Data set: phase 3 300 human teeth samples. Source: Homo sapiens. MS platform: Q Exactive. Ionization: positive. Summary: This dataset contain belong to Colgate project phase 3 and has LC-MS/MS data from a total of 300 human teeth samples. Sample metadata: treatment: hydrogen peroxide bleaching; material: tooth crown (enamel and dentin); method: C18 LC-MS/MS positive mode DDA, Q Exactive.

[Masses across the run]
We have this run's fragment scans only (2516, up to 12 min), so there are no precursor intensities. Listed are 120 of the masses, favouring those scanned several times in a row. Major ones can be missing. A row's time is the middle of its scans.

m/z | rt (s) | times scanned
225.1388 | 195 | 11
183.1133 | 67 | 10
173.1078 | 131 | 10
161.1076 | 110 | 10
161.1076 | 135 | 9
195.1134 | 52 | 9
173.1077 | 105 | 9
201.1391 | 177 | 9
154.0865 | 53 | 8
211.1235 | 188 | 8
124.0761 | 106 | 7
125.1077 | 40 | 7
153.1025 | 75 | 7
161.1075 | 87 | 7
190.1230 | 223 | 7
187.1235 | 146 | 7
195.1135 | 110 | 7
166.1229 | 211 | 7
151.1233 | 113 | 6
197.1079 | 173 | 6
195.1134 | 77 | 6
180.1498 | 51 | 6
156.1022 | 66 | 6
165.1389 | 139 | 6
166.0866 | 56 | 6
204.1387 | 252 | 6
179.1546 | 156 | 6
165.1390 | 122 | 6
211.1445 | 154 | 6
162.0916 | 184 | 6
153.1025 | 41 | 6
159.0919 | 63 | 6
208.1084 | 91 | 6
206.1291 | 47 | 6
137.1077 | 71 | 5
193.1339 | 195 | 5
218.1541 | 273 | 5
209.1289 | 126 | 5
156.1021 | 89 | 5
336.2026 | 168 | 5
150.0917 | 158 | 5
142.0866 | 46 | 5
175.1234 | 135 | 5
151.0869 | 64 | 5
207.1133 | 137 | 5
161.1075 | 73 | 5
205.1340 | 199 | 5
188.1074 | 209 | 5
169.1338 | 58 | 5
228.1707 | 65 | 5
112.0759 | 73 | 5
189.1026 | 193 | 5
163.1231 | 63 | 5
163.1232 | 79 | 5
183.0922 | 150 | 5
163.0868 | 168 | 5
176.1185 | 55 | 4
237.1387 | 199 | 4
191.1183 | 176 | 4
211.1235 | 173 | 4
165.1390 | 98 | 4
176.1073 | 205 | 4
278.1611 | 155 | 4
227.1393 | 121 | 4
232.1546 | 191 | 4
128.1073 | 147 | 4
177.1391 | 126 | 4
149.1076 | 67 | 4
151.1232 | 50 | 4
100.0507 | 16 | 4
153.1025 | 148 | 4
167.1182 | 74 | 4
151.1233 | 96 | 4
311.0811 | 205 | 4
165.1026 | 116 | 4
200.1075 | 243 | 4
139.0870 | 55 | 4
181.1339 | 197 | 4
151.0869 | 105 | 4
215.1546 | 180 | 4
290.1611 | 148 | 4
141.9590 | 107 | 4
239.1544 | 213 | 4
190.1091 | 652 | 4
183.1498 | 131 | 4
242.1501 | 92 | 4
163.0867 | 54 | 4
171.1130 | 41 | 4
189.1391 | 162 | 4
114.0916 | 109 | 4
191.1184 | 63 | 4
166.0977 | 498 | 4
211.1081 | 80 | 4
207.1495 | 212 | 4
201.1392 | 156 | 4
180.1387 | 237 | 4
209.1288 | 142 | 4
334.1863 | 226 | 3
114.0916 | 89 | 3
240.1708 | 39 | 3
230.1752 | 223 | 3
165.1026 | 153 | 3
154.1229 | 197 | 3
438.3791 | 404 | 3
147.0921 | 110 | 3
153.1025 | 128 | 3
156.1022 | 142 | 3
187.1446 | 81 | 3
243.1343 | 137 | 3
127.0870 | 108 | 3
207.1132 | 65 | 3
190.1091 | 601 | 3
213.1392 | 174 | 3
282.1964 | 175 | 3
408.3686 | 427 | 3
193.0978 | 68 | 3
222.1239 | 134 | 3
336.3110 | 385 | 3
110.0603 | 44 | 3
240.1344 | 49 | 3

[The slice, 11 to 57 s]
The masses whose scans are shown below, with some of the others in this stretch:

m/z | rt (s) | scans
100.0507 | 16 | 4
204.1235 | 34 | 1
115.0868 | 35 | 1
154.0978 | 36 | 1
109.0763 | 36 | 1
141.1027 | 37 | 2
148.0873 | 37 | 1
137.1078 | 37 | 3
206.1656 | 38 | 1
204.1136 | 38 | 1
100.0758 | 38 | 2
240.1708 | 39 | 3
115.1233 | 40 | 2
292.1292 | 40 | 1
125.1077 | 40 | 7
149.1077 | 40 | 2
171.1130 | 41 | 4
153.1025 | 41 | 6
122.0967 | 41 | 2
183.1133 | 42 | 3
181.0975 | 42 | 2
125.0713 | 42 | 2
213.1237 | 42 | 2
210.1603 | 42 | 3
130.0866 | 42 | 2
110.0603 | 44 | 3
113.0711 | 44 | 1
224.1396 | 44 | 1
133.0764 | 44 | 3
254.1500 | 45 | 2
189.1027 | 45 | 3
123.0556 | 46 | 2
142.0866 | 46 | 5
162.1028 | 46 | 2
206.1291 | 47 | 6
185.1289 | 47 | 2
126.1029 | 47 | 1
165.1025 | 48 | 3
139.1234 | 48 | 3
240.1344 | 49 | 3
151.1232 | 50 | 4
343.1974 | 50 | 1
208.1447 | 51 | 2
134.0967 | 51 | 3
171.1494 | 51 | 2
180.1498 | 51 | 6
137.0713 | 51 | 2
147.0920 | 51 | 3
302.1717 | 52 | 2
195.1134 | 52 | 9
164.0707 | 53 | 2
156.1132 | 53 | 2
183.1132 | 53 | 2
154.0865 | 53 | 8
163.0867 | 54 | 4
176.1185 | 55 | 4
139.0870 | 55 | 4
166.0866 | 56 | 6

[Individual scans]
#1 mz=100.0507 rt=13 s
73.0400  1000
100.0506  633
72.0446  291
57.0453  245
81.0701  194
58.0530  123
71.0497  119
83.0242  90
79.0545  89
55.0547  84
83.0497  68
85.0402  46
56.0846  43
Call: C3H6N3O+; most likely C3H5N3O as [M+H]+. No structure assigned. Confidence 0.97.
Assigned peaks:
57.0453 C2H5N2+ (HNCO lost)
73.0400 C2H5N2O+ (HCN lost)
83.0242 C3H3N2O+ (NH3 lost)
100.0506 C3H6N3O+ (precursor)

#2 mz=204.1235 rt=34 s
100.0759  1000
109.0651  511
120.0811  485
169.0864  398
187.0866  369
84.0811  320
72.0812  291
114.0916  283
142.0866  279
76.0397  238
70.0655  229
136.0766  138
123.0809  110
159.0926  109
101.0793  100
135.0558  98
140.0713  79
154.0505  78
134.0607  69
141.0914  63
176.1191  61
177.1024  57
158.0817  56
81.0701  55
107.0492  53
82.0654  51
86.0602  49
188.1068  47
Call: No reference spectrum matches. Ranked ion formulas (unconfirmed): C9H18NO4+ 0.75. If C9H18NO4+: assigned ions: 169.0864 C9H13O3+, 158.0817 C7H12NO3+, 142.0866 C7H12NO2+, 141.0914 C8H13O2+, 140.0713 C7H10NO2+, 136.0766 C8H10NO+, 134.0607 C8H8NO+, 123.0809 C8H11O+, 120.0811 C8H10N+, 114.0916 C6H12NO+, 109.0651 C7H9O+, 107.0492 C7H7O+, 100.0759 C5H10NO+, 86.0602 C4H8NO+, 84.0811 C5H10N+, 82.0654 C5H8N+, 81.0701 C6H9+, 76.0397 C2H6NO2+, 72.0812 C4H10N+, 70.0655 C4H8N+. Precursor loses H2O + NH3 to 169.0864, C5H8O4 to 72.0812.

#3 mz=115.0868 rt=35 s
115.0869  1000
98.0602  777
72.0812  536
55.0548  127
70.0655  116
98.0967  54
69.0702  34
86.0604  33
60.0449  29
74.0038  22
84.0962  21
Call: The ion is C5H11N2O+. Confidence 1.00.
Assigned peaks:
55.0548 C4H7+ (CH4N2O lost)
70.0655 C4H8N+ (CH3NO lost)
72.0812 C4H10N+ (HNCO lost)
86.0604 C4H8NO+ (CH3N lost)
98.0602 C5H8NO+ (NH3 lost)
115.0869 C5H11N2O+ (precursor)

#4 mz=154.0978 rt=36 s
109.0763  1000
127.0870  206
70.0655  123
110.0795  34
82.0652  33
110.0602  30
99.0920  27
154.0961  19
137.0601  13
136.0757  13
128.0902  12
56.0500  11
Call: The ion is C7H12N3O+. Confidence 1.00. Class: Carboxylic acids and derivatives.
Structure candidates for C7H11N3O [M+H]+, most likely first:
1-(cyanomethyl)pyrrolidine-2-carboxamide, N#CCN1CCCC1C(N)=O (46%)
none of these (54%)
Assigned peaks:
70.0655 C4H8N+ (C3H4N2O lost)
109.0763 C6H9N2+ (CH3NO lost)
127.0870 C6H11N2O+ (HCN lost)
154.0961 C7H12N3O+ (precursor)

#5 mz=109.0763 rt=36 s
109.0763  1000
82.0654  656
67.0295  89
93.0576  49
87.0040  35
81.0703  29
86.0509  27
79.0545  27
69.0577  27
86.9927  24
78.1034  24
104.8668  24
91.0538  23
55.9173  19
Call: The ion is C6H9N2+. May be an in-source fragment. Confidence 1.00.
Assigned peaks:
67.0295 C3H3N2+ (C3H6 lost)
82.0654 C5H8N+ (HCN lost)
109.0763 C6H9N2+ (precursor)

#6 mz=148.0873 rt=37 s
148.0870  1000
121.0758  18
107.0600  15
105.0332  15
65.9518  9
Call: The ion is C8H10N3+. Confidence 0.97.
Assigned peaks:
105.0332 C5H3N3+•
107.0600 C6H7N2+ (C2H3N lost)
121.0758 C7H9N2+ (HCN lost)
148.0870 C8H10N3+ (precursor)

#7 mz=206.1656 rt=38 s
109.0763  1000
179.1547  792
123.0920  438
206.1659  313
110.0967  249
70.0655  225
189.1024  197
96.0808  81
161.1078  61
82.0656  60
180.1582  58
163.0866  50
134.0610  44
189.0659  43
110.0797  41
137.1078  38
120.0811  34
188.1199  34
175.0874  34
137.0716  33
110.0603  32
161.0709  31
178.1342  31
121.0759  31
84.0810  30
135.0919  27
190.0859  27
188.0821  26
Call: The ion is C12H20N3+. Confidence 0.95.
Assigned peaks:
70.0655 C4H8N+
82.0656 C5H8N+
96.0808 C6H10N+
109.0763 C6H9N2+ (C6H11N lost)
110.0967 C7H12N+ (C5H8N2 lost)
123.0920 C7H11N2+ (C5H9N lost)
161.1078 C10H13N2+ (C2H7N lost)
179.1547 C11H19N2+ (HCN lost)
206.1659 C12H20N3+ (precursor)

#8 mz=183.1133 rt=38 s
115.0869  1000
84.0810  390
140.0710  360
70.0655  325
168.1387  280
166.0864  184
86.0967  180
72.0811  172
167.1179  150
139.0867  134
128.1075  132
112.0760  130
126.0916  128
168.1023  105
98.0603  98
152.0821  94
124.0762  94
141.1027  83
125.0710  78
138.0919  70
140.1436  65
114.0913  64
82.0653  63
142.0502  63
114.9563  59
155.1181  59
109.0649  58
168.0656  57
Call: The ion is C9H15N2O2+. Confidence 0.91.
Assigned peaks:
70.0655 C4H8N+
72.0811 C4H10N+
82.0653 C5H8N+
84.0810 C5H10N+ (C4H5NO2 lost)
86.0967 C5H12N+ (C4H3NO2 lost)
98.0603 C5H8NO+ (C4H7NO lost)
109.0649 C7H9O+ (C2H6N2O lost)
112.0760 C6H10NO+ (C3H5NO lost)
114.0913 C6H12NO+ (C3H3NO lost)
115.0869 C5H11N2O+ (C4H4O lost)
124.0762 C7H10NO+ (C2H5NO lost)
125.0710 C6H9N2O+ (C3H6O lost)
126.0916 C7H12NO+ (C2H3NO lost)
128.1075 C7H14NO+ (C2HNO lost)
138.0919 C8H12NO+ (CH3NO lost)
139.0867 C7H11N2O+ (C2H4O lost)
140.0710 C7H10NO2+ (C2H5N lost)
141.1027 C7H13N2O+ (C2H2O lost)
155.1181 C8H15N2O+ (CO lost)
166.0864 C9H12NO2+ (NH3 lost)

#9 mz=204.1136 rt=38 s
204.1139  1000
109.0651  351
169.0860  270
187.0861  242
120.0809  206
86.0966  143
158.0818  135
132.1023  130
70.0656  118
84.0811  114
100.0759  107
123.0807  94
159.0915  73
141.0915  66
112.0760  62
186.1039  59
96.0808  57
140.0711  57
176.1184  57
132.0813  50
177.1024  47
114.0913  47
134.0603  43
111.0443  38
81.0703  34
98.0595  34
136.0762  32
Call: Best ion formula, uncertain: C11H14N3O+. Confidence 0.75.
Assigned peaks:
70.0656 C4H8N+
81.0703 C6H9+
84.0811 C5H10N+
96.0808 C6H10N+
98.0595 C5H8NO+
100.0759 C5H10NO+
109.0651 C7H9O+ (C4H5N3 lost)
112.0760 C6H10NO+ (C5H4N2 lost)
120.0809 C8H10N+ (C3H4N2O lost)
123.0807 C8H11O+ (C3H3N3 lost)
132.0813 C9H10N+ (C2H4N2O lost)
134.0603 C8H8NO+ (C3H6N2 lost)
136.0762 C8H10NO+ (C3H4N2 lost)
159.0915 C10H11N2+ (CH3NO lost)
176.1184 C10H14N3+ (CO lost)
177.1024 C10H13N2O+ (HCN lost)
186.1039 C11H12N3+ (H2O lost)
187.0861 C11H11N2O+ (NH3 lost)
204.1139 C11H14N3O+ (precursor)

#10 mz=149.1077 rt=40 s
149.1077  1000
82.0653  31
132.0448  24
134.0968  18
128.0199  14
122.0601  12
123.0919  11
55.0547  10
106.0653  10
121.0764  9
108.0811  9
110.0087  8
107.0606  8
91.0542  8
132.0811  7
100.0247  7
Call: The ion is C9H13N2+. Confidence 0.95.
Assigned peaks:
55.0547 C4H7+ (C5H6N2 lost)
82.0653 C5H8N+ (C4H5N lost)
91.0542 C7H7+ (C2H6N2 lost)
106.0653 C7H8N+ (C2H5N lost)
107.0606 C6H7N2+ (C3H6 lost)
108.0811 C7H10N+ (C2H3N lost)
121.0764 C7H9N2+ (C2H4 lost)
123.0919 C7H11N2+ (C2H2 lost)
132.0811 C9H10N+ (NH3 lost)
149.1077 C9H13N2+ (precursor)

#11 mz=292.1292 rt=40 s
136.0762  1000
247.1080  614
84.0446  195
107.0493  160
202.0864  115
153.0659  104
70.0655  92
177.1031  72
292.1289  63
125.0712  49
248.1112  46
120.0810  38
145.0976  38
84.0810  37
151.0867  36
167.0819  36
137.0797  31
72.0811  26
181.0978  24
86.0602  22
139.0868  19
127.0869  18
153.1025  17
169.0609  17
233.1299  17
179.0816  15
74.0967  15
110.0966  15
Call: Best ion formula, uncertain: C14H18N3O4+. Confidence 0.76. Class: Carboxylic acids and derivatives.
Assigned peaks:
70.0655 C4H8N+
84.0446 C4H6NO+
107.0493 C7H7O+
125.0712 C6H9N2O+
136.0762 C8H10NO+
153.0659 C7H9N2O2+
177.1031 C10H13N2O+
202.0864 C12H12NO2+ (C2H6N2O2 lost)
247.1080 C13H15N2O3+ (CH3NO lost)
292.1289 C14H18N3O4+ (precursor)

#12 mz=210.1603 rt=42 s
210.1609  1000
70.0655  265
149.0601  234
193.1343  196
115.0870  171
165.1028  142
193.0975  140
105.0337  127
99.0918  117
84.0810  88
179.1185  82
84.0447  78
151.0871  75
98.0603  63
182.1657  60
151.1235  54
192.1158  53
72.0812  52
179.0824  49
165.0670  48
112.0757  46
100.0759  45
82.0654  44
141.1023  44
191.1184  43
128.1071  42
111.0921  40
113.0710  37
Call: Best ion formula, uncertain: C11H20N3O+. A better scan would help confirm this. Confidence 0.89.
Assigned peaks:
70.0655 C4H8N+
72.0812 C4H10N+
82.0654 C5H8N+
84.0447 C4H6NO+
84.0810 C5H10N+
98.0603 C5H8NO+
99.0918 C5H11N2+
100.0759 C5H10NO+
105.0337 C7H5O+
111.0921 C6H11N2+ (C5H9NO lost)
112.0757 C6H10NO+ (C5H10N2 lost)
113.0710 C5H9N2O+ (C6H11N lost)
115.0870 C5H11N2O+ (C6H9N lost)
128.1071 C7H14NO+ (C4H6N2 lost)
141.1023 C7H13N2O+ (C4H7N lost)
151.0871 C8H11N2O+ (C3H9N lost)
151.1235 C9H15N2+ (C2H5NO lost)
165.1028 C9H13N2O+ (C2H7N lost)
179.1185 C10H15N2O+ (CH5N lost)
182.1657 C10H20N3+ (CO lost)
193.1343 C11H17N2O+ (NH3 lost)
210.1609 C11H20N3O+ (precursor)

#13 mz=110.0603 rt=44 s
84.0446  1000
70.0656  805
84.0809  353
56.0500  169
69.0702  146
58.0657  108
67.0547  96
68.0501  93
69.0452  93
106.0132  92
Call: The ion is C6H8NO+. Confidence 1.00.
Assigned peaks:
56.0500 C3H6N+ (C3H2O lost)
67.0547 C5H7+ (HNCO lost)
68.0501 C4H6N+ (C2H2O lost)
84.0446 C4H6NO+ (C2H2 lost)

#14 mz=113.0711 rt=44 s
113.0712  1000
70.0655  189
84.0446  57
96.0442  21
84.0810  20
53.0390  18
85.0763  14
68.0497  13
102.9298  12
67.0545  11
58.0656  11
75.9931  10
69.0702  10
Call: The ion is C5H9N2O+. Confidence 1.00.
Assigned peaks:
53.0390 C4H5+ (CH4N2O lost)
58.0656 C3H8N+ (C2HNO lost)
68.0497 C4H6N+ (CH3NO lost)
70.0655 C4H8N+ (HNCO lost)
84.0446 C4H6NO+ (CH3N lost)
85.0763 C4H9N2+ (CO lost)
96.0442 C5H6NO+ (NH3 lost)
113.0712 C5H9N2O+ (precursor)

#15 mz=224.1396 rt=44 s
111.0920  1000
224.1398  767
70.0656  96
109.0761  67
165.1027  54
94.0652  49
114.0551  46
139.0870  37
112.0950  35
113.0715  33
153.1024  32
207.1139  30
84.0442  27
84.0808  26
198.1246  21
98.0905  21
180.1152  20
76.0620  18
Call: The ion is C11H18N3O2+. Confidence 0.95.
Assigned peaks:
70.0656 C4H8N+
94.0652 C6H8N+
109.0761 C6H9N2+
111.0920 C6H11N2+
114.0551 C5H8NO2+
165.1027 C9H13N2O+ (C2H5NO lost)
224.1398 C11H18N3O2+ (precursor)

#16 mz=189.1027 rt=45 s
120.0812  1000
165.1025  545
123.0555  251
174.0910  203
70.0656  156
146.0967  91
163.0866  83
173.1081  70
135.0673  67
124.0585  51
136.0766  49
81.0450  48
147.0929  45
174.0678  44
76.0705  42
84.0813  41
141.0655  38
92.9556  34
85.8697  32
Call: Best ion formula, uncertain: C11H13N2O+. Confidence 0.80.
Assigned peaks:
70.0656 C4H8N+
81.0450 C4H5N2+
84.0813 C5H10N+
120.0812 C8H10N+ (C3H3NO lost)
123.0555 C6H7N2O+ (C5H6 lost)
136.0766 C8H10NO+ (C3H3N lost)
146.0967 C10H12N+ (HNCO lost)
147.0929 C9H11N2+ (C2H2O lost)
163.0866 C9H11N2O+ (C2H2 lost)

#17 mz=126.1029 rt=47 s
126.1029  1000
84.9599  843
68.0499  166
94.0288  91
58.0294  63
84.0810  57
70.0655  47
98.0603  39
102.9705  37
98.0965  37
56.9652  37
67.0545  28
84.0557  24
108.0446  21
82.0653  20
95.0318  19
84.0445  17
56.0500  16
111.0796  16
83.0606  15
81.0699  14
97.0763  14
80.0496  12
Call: Best ion formula, uncertain: C6H12N3+.

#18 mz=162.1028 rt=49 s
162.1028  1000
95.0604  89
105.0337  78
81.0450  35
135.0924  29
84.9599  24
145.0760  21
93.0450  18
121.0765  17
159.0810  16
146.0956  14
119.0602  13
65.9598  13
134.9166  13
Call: The ion is C9H12N3+. Confidence 0.97.
Assigned peaks:
81.0450 C4H5N2+ (C5H7N lost)
93.0450 C5H5N2+ (C4H7N lost)
95.0604 C5H7N2+ (C4H5N lost)
119.0602 C7H7N2+ (C2H5N lost)
121.0765 C7H9N2+ (C2H3N lost)
135.0924 C8H11N2+ (HCN lost)
145.0760 C9H9N2+ (NH3 lost)
162.1028 C9H12N3+ (precursor)

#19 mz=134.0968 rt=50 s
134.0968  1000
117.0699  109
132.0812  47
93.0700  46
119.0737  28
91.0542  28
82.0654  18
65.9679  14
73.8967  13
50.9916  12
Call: The ion is C9H12N+. Confidence 1.00.
Assigned peaks:
82.0654 C5H8N+ (C4H4 lost)
91.0542 C7H7+ (C2H5N lost)
93.0700 C7H9+ (C2H3N lost)
117.0699 C9H9+ (NH3 lost)
134.0968 C9H12N+ (precursor)

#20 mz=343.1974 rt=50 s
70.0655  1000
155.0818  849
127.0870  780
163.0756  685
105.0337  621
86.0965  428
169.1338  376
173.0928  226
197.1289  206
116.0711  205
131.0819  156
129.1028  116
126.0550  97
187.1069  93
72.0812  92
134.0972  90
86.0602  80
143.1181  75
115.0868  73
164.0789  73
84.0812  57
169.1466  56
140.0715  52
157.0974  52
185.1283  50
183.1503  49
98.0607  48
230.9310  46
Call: C15H27N4O5+; most likely C15H26N4O5 as [M+H]+. No structure assigned. Confidence 0.99. Class: Polypeptides.
Assigned peaks:
70.0655 C4H8N+
72.0812 C4H10N+
84.0812 C5H10N+
86.0602 C4H8NO+
86.0965 C5H12N+
98.0607 C5H8NO+
105.0337 C7H5O+
115.0868 C5H11N2O+
116.0711 C5H10NO2+
126.0550 C6H8NO2+
127.0870 C6H11N2O+
129.1028 C6H13N2O+
131.0819 C5H11N2O2+
134.0972 C9H12N+
140.0715 C7H10NO2+
143.1181 C7H15N2O+
155.0818 C7H11N2O2+
157.0974 C7H13N2O2+
163.0756 C10H11O2+
169.1338 C9H17N2O+
173.0928 C7H13N2O3+
183.1503 C10H19N2O+
185.1283 C9H17N2O2+
197.1289 C10H17N2O2+

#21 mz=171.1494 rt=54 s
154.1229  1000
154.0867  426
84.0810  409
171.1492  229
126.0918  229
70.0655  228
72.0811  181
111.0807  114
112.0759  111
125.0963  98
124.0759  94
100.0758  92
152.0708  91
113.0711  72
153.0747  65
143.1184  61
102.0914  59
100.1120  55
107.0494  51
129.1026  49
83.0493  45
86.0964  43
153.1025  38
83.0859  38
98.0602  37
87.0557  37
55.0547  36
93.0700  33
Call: C9H19N2O+; most likely C9H18N2O as [M+H]+. No structure assigned. Confidence 0.97.
Assigned peaks:
70.0655 C4H8N+
72.0811 C4H10N+ (C5H9NO lost)
83.0493 C5H7O+ (C4H12N2 lost)
84.0810 C5H10N+ (C4H9NO lost)
86.0964 C5H12N+ (C4H7NO lost)
100.0758 C5H10NO+ (C4H9N lost)
100.1120 C6H14N+ (C3H5NO lost)
102.0914 C5H12NO+ (C4H7N lost)
111.0807 C7H11O+ (C2H8N2 lost)
112.0759 C6H10NO+ (C3H9N lost)
113.0711 C5H9N2O+ (C4H10 lost)
125.0963 C8H13O+ (CH6N2 lost)
126.0918 C7H12NO+ (C2H7N lost)
129.1026 C6H13N2O+ (C3H6 lost)
143.1184 C7H15N2O+ (C2H4 lost)
154.1229 C9H16NO+ (NH3 lost)
171.1492 C9H19N2O+ (precursor)

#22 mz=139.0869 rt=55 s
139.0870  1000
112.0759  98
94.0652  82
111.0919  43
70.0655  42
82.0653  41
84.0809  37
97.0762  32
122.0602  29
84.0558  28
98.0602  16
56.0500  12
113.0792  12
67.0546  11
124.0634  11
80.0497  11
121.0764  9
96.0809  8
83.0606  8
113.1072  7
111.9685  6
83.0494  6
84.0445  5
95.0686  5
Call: The ion is C7H11N2O+. Confidence 0.99.
Assigned peaks:
56.0500 C3H6N+ (C4H5NO lost)
67.0546 C5H7+ (C2H4N2O lost)
70.0655 C4H8N+ (C3H3NO lost)
80.0497 C5H6N+ (C2H5NO lost)
82.0653 C5H8N+ (C2H3NO lost)
83.0494 C5H7O+ (C2H4N2 lost)
83.0606 C4H7N2+ (C3H4O lost)
84.0445 C4H6NO+ (C3H5N lost)
84.0809 C5H10N+ (C2HNO lost)
94.0652 C6H8N+ (CH3NO lost)
96.0809 C6H10N+ (HNCO lost)
97.0762 C5H9N2+ (C2H2O lost)
98.0602 C5H8NO+ (C2H3N lost)
111.0919 C6H11N2+ (CO lost)
112.0759 C6H10NO+ (HCN lost)
121.0764 C7H9N2+ (H2O lost)
122.0602 C7H8NO+ (NH3 lost)
124.0634 C6H8N2O+•
139.0870 C7H11N2O+ (precursor)

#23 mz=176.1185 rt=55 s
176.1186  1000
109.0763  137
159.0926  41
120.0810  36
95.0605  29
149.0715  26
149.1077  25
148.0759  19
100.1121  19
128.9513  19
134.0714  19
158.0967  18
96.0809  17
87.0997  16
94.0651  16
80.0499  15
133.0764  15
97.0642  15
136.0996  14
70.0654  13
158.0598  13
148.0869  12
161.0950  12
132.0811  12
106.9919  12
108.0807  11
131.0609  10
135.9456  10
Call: The ion is C10H14N3+. Confidence 0.98.
Assigned peaks:
70.0654 C4H8N+
80.0499 C5H6N+ (C5H8N2 lost)
94.0651 C6H8N+ (C4H6N2 lost)
95.0605 C5H7N2+ (C5H7N lost)
96.0809 C6H10N+ (C4H4N2 lost)
108.0807 C7H10N+ (C3H4N2 lost)
109.0763 C6H9N2+ (C4H5N lost)
120.0810 C8H10N+ (C2H4N2 lost)
131.0609 C8H7N2+ (C2H7N lost)
132.0811 C9H10N+ (CH4N2 lost)
133.0764 C8H9N2+ (C2H5N lost)
134.0714 C7H8N3+ (C3H6 lost)
148.0869 C8H10N3+ (C2H4 lost)
149.1077 C9H13N2+ (HCN lost)
159.0926 C10H11N2+ (NH3 lost)
176.1186 C10H14N3+ (precursor)

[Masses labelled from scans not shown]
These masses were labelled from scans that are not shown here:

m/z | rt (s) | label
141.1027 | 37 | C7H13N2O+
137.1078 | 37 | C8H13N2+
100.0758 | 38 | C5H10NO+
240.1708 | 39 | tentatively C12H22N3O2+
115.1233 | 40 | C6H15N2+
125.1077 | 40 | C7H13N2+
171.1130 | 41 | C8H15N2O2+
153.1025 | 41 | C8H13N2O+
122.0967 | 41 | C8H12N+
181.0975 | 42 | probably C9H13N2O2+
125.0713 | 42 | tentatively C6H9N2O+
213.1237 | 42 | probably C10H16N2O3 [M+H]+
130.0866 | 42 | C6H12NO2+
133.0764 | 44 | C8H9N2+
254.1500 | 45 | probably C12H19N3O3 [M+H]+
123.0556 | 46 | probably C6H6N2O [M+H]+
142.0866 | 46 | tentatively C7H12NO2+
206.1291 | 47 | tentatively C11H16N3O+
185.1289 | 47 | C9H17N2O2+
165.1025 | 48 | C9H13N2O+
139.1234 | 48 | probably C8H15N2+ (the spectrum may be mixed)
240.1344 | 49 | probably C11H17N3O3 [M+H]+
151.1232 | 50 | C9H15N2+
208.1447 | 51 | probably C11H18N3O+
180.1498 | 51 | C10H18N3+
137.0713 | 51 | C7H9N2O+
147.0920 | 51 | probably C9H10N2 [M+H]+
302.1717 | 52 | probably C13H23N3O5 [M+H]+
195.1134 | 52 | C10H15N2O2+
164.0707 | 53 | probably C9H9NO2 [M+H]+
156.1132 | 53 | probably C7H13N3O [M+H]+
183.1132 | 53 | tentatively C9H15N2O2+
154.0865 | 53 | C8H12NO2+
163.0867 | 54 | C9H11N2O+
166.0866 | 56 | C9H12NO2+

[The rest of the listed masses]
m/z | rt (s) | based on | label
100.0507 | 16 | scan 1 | probably C3H5N3O [M+H]+
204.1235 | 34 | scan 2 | unassigned
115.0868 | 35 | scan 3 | C5H11N2O+
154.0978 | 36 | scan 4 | C7H12N3O+
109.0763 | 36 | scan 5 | C6H9N2+
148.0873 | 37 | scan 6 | C8H10N3+
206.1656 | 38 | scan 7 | C12H20N3+
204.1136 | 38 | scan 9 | tentatively C11H14N3O+
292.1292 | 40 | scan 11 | tentatively C14H18N3O4+
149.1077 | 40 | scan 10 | C9H13N2+
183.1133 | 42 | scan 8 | C9H15N2O2+
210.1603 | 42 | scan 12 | tentatively C11H20N3O+
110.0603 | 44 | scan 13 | C6H8NO+
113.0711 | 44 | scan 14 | C5H9N2O+
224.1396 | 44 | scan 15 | C11H18N3O2+
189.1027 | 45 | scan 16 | tentatively C11H13N2O+
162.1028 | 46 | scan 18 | C9H12N3+
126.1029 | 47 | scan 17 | tentatively C6H12N3+
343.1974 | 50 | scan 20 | probably C15H26N4O5 [M+H]+
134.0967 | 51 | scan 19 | C9H12N+
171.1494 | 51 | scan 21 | probably C9H18N2O [M+H]+
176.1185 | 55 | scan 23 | C10H14N3+
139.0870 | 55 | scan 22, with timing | probably [M+H-NH3]+ of the molecule that gives 156.1132 (C7H13N3O)

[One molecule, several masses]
- At 53 s, 2 masses probably come from one molecule, C7H13N3O: 156.1132 [M+H]+ and 139.0870 [M+H-NH3]+.